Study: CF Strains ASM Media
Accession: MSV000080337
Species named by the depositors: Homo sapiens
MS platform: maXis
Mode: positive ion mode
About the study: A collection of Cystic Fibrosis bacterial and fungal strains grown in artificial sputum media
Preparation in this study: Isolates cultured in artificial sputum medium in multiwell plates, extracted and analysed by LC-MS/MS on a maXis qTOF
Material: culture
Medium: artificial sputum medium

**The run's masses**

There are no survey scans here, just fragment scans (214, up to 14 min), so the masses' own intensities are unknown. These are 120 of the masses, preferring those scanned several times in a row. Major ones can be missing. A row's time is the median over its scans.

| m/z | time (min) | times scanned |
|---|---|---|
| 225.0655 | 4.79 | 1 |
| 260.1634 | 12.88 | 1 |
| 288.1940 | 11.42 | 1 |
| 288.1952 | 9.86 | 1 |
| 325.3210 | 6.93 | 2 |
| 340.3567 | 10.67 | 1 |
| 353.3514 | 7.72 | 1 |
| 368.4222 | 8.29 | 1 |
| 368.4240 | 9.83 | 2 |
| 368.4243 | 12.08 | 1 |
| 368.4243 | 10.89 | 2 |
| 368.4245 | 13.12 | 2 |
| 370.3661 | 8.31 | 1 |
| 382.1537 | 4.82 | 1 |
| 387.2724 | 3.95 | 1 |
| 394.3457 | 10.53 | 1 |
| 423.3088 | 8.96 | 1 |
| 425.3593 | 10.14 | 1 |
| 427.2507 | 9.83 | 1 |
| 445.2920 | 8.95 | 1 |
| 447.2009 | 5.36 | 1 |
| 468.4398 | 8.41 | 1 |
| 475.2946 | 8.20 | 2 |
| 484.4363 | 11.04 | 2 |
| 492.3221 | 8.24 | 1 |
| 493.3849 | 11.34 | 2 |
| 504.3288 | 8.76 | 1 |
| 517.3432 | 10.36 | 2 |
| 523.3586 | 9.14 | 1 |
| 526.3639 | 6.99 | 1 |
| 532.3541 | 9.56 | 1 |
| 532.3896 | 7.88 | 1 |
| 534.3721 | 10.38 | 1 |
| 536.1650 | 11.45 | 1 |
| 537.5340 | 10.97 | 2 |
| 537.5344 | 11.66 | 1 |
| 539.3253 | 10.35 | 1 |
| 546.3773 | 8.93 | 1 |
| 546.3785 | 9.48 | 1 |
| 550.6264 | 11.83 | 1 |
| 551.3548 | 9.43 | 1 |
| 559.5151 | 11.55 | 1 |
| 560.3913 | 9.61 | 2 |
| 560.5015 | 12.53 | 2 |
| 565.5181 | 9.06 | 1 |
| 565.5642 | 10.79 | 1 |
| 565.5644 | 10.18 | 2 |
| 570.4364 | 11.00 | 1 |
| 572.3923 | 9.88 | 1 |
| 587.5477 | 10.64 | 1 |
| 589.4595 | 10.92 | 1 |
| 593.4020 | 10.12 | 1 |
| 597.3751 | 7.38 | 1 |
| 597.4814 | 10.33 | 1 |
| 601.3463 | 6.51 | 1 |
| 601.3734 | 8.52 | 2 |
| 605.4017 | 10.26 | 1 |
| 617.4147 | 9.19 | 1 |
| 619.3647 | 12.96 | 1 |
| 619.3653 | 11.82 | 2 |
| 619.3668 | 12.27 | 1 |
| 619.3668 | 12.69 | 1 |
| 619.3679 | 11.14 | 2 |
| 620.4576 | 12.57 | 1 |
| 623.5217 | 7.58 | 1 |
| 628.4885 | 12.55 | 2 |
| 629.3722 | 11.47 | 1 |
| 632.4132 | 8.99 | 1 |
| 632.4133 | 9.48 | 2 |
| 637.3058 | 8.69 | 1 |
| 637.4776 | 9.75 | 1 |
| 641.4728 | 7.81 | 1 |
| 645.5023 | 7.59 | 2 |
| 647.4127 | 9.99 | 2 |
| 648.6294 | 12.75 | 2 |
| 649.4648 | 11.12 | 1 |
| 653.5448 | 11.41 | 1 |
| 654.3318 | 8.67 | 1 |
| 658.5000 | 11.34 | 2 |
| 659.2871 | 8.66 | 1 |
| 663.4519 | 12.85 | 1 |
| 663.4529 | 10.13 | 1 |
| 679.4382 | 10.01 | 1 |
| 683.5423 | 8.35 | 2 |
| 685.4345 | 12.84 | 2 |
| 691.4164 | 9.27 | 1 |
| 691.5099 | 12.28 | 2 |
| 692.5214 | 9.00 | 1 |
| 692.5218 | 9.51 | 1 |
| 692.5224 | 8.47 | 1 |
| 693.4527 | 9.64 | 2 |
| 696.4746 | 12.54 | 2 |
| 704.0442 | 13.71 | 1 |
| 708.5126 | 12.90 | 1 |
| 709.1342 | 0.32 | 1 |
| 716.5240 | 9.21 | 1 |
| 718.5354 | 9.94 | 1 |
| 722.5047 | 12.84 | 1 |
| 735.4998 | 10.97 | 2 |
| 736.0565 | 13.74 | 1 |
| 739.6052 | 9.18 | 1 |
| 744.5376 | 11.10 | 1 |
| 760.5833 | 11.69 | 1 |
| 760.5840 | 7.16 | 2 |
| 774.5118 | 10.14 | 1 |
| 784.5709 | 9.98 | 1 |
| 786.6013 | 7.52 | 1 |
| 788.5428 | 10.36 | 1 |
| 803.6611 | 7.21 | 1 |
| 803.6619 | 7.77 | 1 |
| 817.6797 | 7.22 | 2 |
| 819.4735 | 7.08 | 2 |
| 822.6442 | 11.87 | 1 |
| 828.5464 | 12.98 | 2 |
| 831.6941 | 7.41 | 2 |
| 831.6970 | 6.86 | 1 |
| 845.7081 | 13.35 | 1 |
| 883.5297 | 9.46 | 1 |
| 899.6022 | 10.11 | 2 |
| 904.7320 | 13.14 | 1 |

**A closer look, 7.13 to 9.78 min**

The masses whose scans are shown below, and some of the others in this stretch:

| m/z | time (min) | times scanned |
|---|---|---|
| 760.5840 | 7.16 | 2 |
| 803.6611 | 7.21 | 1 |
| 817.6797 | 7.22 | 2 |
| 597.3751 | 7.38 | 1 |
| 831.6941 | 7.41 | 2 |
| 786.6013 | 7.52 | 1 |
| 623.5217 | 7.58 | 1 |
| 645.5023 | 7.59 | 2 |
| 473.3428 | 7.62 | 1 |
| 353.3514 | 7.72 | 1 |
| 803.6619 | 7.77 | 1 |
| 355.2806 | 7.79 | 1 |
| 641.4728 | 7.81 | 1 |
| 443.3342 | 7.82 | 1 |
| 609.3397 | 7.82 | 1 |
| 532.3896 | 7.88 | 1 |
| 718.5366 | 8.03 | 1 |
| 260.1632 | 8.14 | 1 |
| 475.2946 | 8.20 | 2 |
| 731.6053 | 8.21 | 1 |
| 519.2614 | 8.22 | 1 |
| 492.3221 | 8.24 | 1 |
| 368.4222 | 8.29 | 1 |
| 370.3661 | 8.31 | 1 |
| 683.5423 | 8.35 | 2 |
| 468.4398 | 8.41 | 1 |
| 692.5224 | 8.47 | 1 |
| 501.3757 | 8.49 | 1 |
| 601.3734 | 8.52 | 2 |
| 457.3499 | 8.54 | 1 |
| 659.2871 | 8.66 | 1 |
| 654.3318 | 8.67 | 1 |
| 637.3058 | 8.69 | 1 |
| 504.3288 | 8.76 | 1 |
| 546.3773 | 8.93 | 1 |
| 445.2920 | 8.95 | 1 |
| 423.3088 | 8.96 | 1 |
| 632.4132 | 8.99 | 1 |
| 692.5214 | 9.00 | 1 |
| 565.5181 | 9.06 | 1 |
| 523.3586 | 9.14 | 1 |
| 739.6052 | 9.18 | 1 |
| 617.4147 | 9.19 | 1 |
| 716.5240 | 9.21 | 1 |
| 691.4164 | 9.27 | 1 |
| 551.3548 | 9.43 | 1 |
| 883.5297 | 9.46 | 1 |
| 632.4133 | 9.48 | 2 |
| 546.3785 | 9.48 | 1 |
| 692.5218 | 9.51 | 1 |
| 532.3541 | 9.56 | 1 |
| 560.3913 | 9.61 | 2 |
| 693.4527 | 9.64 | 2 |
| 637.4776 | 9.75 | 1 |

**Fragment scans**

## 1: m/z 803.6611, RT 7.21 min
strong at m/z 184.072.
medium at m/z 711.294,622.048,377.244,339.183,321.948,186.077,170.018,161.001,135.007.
Tentative composition C45H92N2O7P+. This scan alone may not settle the call.

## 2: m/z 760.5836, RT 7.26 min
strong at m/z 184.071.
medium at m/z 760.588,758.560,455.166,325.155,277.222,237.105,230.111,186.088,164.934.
Tentative composition C42H83NO8P+.

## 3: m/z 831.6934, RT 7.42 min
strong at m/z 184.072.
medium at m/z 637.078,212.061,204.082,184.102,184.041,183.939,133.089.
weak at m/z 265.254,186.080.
Likely formula C47H92NO7P ([M+NH4]+, ion C47H96N2O7P+). (p = 0.75).
Fragment ions: 265.254 C18H33O+; 204.082 C15H10N+; 184.072 C5H15NO4P+

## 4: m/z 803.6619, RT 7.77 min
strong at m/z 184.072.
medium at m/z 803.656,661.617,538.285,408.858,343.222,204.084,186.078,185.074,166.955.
Tentative composition C45H92N2O7P+.
Fragment ions: 803.656 precursor; 184.072 C5H15NO4P+

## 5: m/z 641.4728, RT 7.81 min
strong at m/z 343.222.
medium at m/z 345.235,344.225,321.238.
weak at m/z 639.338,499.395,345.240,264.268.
Tentative composition C38H66NaO6+.
Fragment ions: 343.222 C20H32NaO3+; 321.238 C18H34NaO3+

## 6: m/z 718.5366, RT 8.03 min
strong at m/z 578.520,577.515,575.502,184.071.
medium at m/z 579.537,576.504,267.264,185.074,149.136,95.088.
The ion is C39H77NO8P+.

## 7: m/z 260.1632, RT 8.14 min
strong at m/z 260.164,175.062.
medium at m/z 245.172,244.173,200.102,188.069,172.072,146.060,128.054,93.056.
Likely formula C16H21NO2 ([M+H]+, ion C16H22NO2+).

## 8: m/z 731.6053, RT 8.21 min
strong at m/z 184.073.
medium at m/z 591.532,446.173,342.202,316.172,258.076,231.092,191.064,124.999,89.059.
Tentative composition C41H84N2O6P+. (p = 0.76).
Fragment ions: 342.202 C14H33NO6P+; 184.073 C5H15NO4P+

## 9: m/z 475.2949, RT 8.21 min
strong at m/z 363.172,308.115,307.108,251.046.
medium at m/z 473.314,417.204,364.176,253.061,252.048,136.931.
Likely formula C28H43O4P ([M+H]+, ion C28H44O4P+). This scan alone may not settle the call. (p = 0.75).
Chance of each structure for C28H43O4P [M+H]+: CC(C)(C)CC(C)(C)c1ccc(OP(=O)(O)Oc2ccc(C(C)(C)CC(C)(C)C)cc2)cc1, p=0.24; bis(4-tert-butylphenyl) 2-ethylhexyl phosphate, CCCCC(CC)COP(=O)(Oc1ccc(C(C)(C)C)cc1)Oc1ccc(C(C)(C)C)cc1, p=0.22; 2-hexyldecyl diphenyl phosphate, CCCCCCCCC(CCCCCC)COP(=O)(Oc1ccccc1)Oc1ccccc1, p=0.03; not listed, p=0.51
Fragment ions: 363.172 C20H28O4P+; 307.108 C16H20O4P+; 253.061 C12H14O4P+; 251.046 C12H12O4P+

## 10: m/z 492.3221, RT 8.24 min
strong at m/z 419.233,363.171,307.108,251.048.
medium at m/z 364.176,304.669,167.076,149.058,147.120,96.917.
Appears at about the same time as scan 9, and the two masses fit one molecule, C28H43O4P, as [M+H]+ there and [M+NH4]+ here. Without that clue: Tentative composition C30H42N3O3+. (p = 0.62).
Fragment ions: 419.233 C26H31N2O3+ (C4H11N lost); 363.171 C22H23N2O3+; 307.108 C18H15N2O3+

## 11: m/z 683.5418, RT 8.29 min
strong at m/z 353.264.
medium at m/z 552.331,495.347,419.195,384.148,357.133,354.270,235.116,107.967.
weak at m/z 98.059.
The ion is C38H76NaO8+. This scan alone may not settle the call. (p = 0.90).
Fragment ions: 353.264 C19H38NaO4+; 235.116 C10H19O6+

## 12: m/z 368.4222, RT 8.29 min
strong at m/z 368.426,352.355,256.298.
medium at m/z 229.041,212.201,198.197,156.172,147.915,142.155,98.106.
Tentative composition C25H54N+. This scan alone may not settle the call. Much of the strong signal is not assigned to this ion.

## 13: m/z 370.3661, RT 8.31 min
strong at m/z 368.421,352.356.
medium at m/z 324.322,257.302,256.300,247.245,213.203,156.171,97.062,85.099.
Mass differences fit H2O to 352.356, C2H6O to 324.322.

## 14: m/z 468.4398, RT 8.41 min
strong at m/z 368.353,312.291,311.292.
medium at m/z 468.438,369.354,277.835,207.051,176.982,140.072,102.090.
Tentative composition C29H58NO3+. (p = 0.60).
Fragment ions: 468.438 precursor; 369.354 C27H45+; 368.353 C23H46NO2+; 312.291 C19H38NO2+; 311.292 C20H39O2+; 102.090 C5H12NO+

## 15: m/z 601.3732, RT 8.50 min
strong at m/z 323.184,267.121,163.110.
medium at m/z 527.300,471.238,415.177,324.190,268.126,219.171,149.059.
Likely formula C35H52O8 ([M+H]+, ion C35H53O8+). (p = 0.75). Class: Benzene and substituted derivatives.
Chance of each structure for C35H52O8 [M+H]+: CC(C)(C)c1cc(CCC(=O)OCC(CO)(CO)COC(=O)CCc2cc(C(C)(C)C)c(O)c(C(C)(C)C)c2)ccc1O (in silico), p=0.12; not listed, p=0.88
Fragment ions: 527.300 C31H43O7+ (C4H10O lost); 471.238 C27H35O7+; 415.177 C23H27O7+; 323.184 C18H27O5+; 267.121 C14H19O5+; 149.059 C9H9O2+

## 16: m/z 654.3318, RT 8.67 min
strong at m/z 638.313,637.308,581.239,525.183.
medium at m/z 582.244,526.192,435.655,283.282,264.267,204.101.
Tentative composition C33H54NO8P2+. The call may need more than this one scan. (p = 0.65).
Fragment ions: 637.308 C33H51O8P2+ (NH3 lost); 581.239 C29H43O8P2+ (C4H11N lost); 525.183 C25H35O8P2+; 264.267 C18H34N+; 204.101 C12H14NO2+

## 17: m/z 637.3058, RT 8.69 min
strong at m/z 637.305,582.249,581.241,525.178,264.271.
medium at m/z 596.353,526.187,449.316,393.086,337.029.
Mass differences fit C4H8 to 581.241.

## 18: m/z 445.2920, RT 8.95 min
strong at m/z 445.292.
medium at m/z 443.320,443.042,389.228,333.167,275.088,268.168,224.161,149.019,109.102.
Tentative composition C25H42NaO5+. This ion alone may not settle the call.

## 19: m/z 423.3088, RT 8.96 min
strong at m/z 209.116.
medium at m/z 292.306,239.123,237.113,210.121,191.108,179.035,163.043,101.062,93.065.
Tentative composition C25H43O5+. This scan alone may not settle the call. Much of the strong signal is not assigned to this ion.

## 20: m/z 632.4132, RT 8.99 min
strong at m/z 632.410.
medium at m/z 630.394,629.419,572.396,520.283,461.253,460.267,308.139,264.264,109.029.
Mass differences fit C2H4O2 to 572.396. By mass alone: 109.029 C6H5O2+.

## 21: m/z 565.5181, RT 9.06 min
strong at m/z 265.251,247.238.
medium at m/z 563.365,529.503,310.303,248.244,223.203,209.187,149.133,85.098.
The ion is C36H69O4+. Much of the strong signal is not assigned to this ion.

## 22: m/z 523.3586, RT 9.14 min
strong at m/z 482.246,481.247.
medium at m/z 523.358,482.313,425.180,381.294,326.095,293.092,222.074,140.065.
Not annotated.

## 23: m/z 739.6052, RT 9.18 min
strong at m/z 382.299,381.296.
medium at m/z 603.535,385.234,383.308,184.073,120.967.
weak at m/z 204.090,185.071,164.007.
The ion is C42H84NaO8+. This scan alone may not settle the call. (p = 0.93).
Fragment ions: 381.296 C21H42NaO4+

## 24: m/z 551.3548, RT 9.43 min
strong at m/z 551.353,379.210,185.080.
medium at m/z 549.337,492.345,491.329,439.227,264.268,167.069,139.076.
Likely formula C29H52O8 ([M+Na]+, ion C29H52NaO8+). (p = 0.78).
Fragment ions: 551.353 precursor; 439.227 C21H36NaO8+; 379.210 C19H32NaO6+; 139.076 C8H11O2+

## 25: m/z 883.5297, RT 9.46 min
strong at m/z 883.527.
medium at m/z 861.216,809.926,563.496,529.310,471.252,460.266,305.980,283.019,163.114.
Tentative composition C45H81NaO13P+. (p = 0.58)

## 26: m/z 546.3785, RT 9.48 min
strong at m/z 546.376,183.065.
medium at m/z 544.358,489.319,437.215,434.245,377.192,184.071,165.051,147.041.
Unassigned.

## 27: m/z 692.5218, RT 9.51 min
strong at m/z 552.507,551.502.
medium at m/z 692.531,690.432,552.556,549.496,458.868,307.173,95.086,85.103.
The ion is C37H75NO8P+.

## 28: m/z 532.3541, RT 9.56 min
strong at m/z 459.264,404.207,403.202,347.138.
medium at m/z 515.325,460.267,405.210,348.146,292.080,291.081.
Tentative composition C33H46N3O3+. This scan alone may not settle the call. (p = 0.81).
Fragment ions: 515.325 C33H43N2O3+ (NH3 lost); 459.264 C29H35N2O3+ (C4H11N lost); 403.202 C25H27N2O3+; 347.138 C21H19N2O3+

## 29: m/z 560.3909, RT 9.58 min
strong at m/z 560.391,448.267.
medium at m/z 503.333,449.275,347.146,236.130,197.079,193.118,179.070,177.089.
Tentative composition C31H55NNaO6+. This scan alone may not settle the call. (p = 0.74).
Fragment ions: 560.391 precursor; 503.333 C28H48NaO6+ (C3H7N lost); 448.267 C23H39NNaO6+; 347.146 C17H24NaO6+; 197.079 C8H14NaO4+; 179.070 C10H11O3+; 177.089 C9H14NaO2+

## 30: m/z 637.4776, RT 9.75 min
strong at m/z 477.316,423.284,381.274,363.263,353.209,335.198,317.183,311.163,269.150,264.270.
Tentative composition C36H65N2O7+. This ion alone may not settle the call. (p = 0.74).
Fragment ions: 423.284 C23H39N2O5+; 381.274 C21H37N2O4+; 363.263 C21H35N2O3+; 353.209 C18H29N2O5+; 335.198 C18H27N2O4+; 311.163 C20H23O3+; 269.150 C13H21N2O4+; 264.270 C18H34N+

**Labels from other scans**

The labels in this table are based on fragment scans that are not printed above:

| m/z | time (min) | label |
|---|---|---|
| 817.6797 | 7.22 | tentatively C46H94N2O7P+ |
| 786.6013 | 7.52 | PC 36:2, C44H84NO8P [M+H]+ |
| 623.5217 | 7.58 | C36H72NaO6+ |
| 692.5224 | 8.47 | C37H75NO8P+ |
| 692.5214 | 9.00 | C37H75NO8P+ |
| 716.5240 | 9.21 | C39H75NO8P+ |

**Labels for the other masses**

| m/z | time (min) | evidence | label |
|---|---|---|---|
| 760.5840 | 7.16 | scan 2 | tentatively C42H83NO8P+ |
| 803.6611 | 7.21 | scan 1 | tentatively C45H92N2O7P+ |
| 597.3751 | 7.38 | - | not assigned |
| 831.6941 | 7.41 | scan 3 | probably C47H92NO7P [M+NH4]+ |
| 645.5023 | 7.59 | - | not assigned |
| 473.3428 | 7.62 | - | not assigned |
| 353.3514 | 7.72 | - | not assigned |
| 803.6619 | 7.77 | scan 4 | tentatively C45H92N2O7P+ |
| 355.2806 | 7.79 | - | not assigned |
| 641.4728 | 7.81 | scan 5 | tentatively C38H66NaO6+ |
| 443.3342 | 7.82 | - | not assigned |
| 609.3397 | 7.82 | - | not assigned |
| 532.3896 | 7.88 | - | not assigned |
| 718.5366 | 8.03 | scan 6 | probably C39H77NO8P+ |
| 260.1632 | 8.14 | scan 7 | probably C16H21NO2 [M+H]+ |
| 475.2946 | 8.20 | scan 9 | probably C28H43O4P [M+H]+ |
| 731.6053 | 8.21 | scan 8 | tentatively C41H84N2O6P+ |
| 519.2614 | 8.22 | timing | probably [M+2Na-H]+ of the molecule that gives 475.2946 (C28H43O4P) |
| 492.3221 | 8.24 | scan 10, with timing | tentatively C30H42N3O3+, though it may just be [M+NH4]+ of the molecule that gives 475.2946 (C28H43O4P) |
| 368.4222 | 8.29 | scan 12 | tentatively C25H54N+ (the spectrum may be mixed) |
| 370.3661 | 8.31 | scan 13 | not assigned |
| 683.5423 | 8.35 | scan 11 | probably C38H76NaO8+ |
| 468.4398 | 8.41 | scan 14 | tentatively C29H58NO3+ |
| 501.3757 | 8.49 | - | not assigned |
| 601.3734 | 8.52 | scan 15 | probably C35H52O8 [M+H]+ |
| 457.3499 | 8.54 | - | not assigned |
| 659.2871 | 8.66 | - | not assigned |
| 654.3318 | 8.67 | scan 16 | tentatively C33H54NO8P2+ |
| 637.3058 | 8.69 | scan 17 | not assigned |
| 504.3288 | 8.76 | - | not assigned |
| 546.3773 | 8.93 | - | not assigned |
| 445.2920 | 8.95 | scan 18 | tentatively C25H42NaO5+ |
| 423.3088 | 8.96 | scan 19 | tentatively C25H43O5+ (the spectrum may be mixed) |
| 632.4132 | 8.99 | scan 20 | not assigned |
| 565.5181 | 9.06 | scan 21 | probably C36H69O4+ (the spectrum may be mixed) |
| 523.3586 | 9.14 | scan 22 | not assigned |
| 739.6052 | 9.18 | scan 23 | probably C42H84NaO8+ |
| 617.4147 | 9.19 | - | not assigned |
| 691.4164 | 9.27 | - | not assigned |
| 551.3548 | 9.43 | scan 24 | probably C29H52O8 [M+Na]+ |
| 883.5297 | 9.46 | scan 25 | tentatively C45H81NaO13P+ |
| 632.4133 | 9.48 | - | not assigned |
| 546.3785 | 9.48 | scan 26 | not assigned |
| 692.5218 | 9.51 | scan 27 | probably C37H75NO8P+ |
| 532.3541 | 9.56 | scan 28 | tentatively C33H46N3O3+ |
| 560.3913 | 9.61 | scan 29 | tentatively C31H55NNaO6+ |
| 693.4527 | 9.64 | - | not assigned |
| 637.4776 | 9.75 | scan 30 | tentatively C36H65N2O7+ |

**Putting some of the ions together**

- At 8.20 min, 2 masses probably come from one molecule, C28H43O4P: 475.2946 [M+H]+ and 519.2614 [M+2Na-H]+.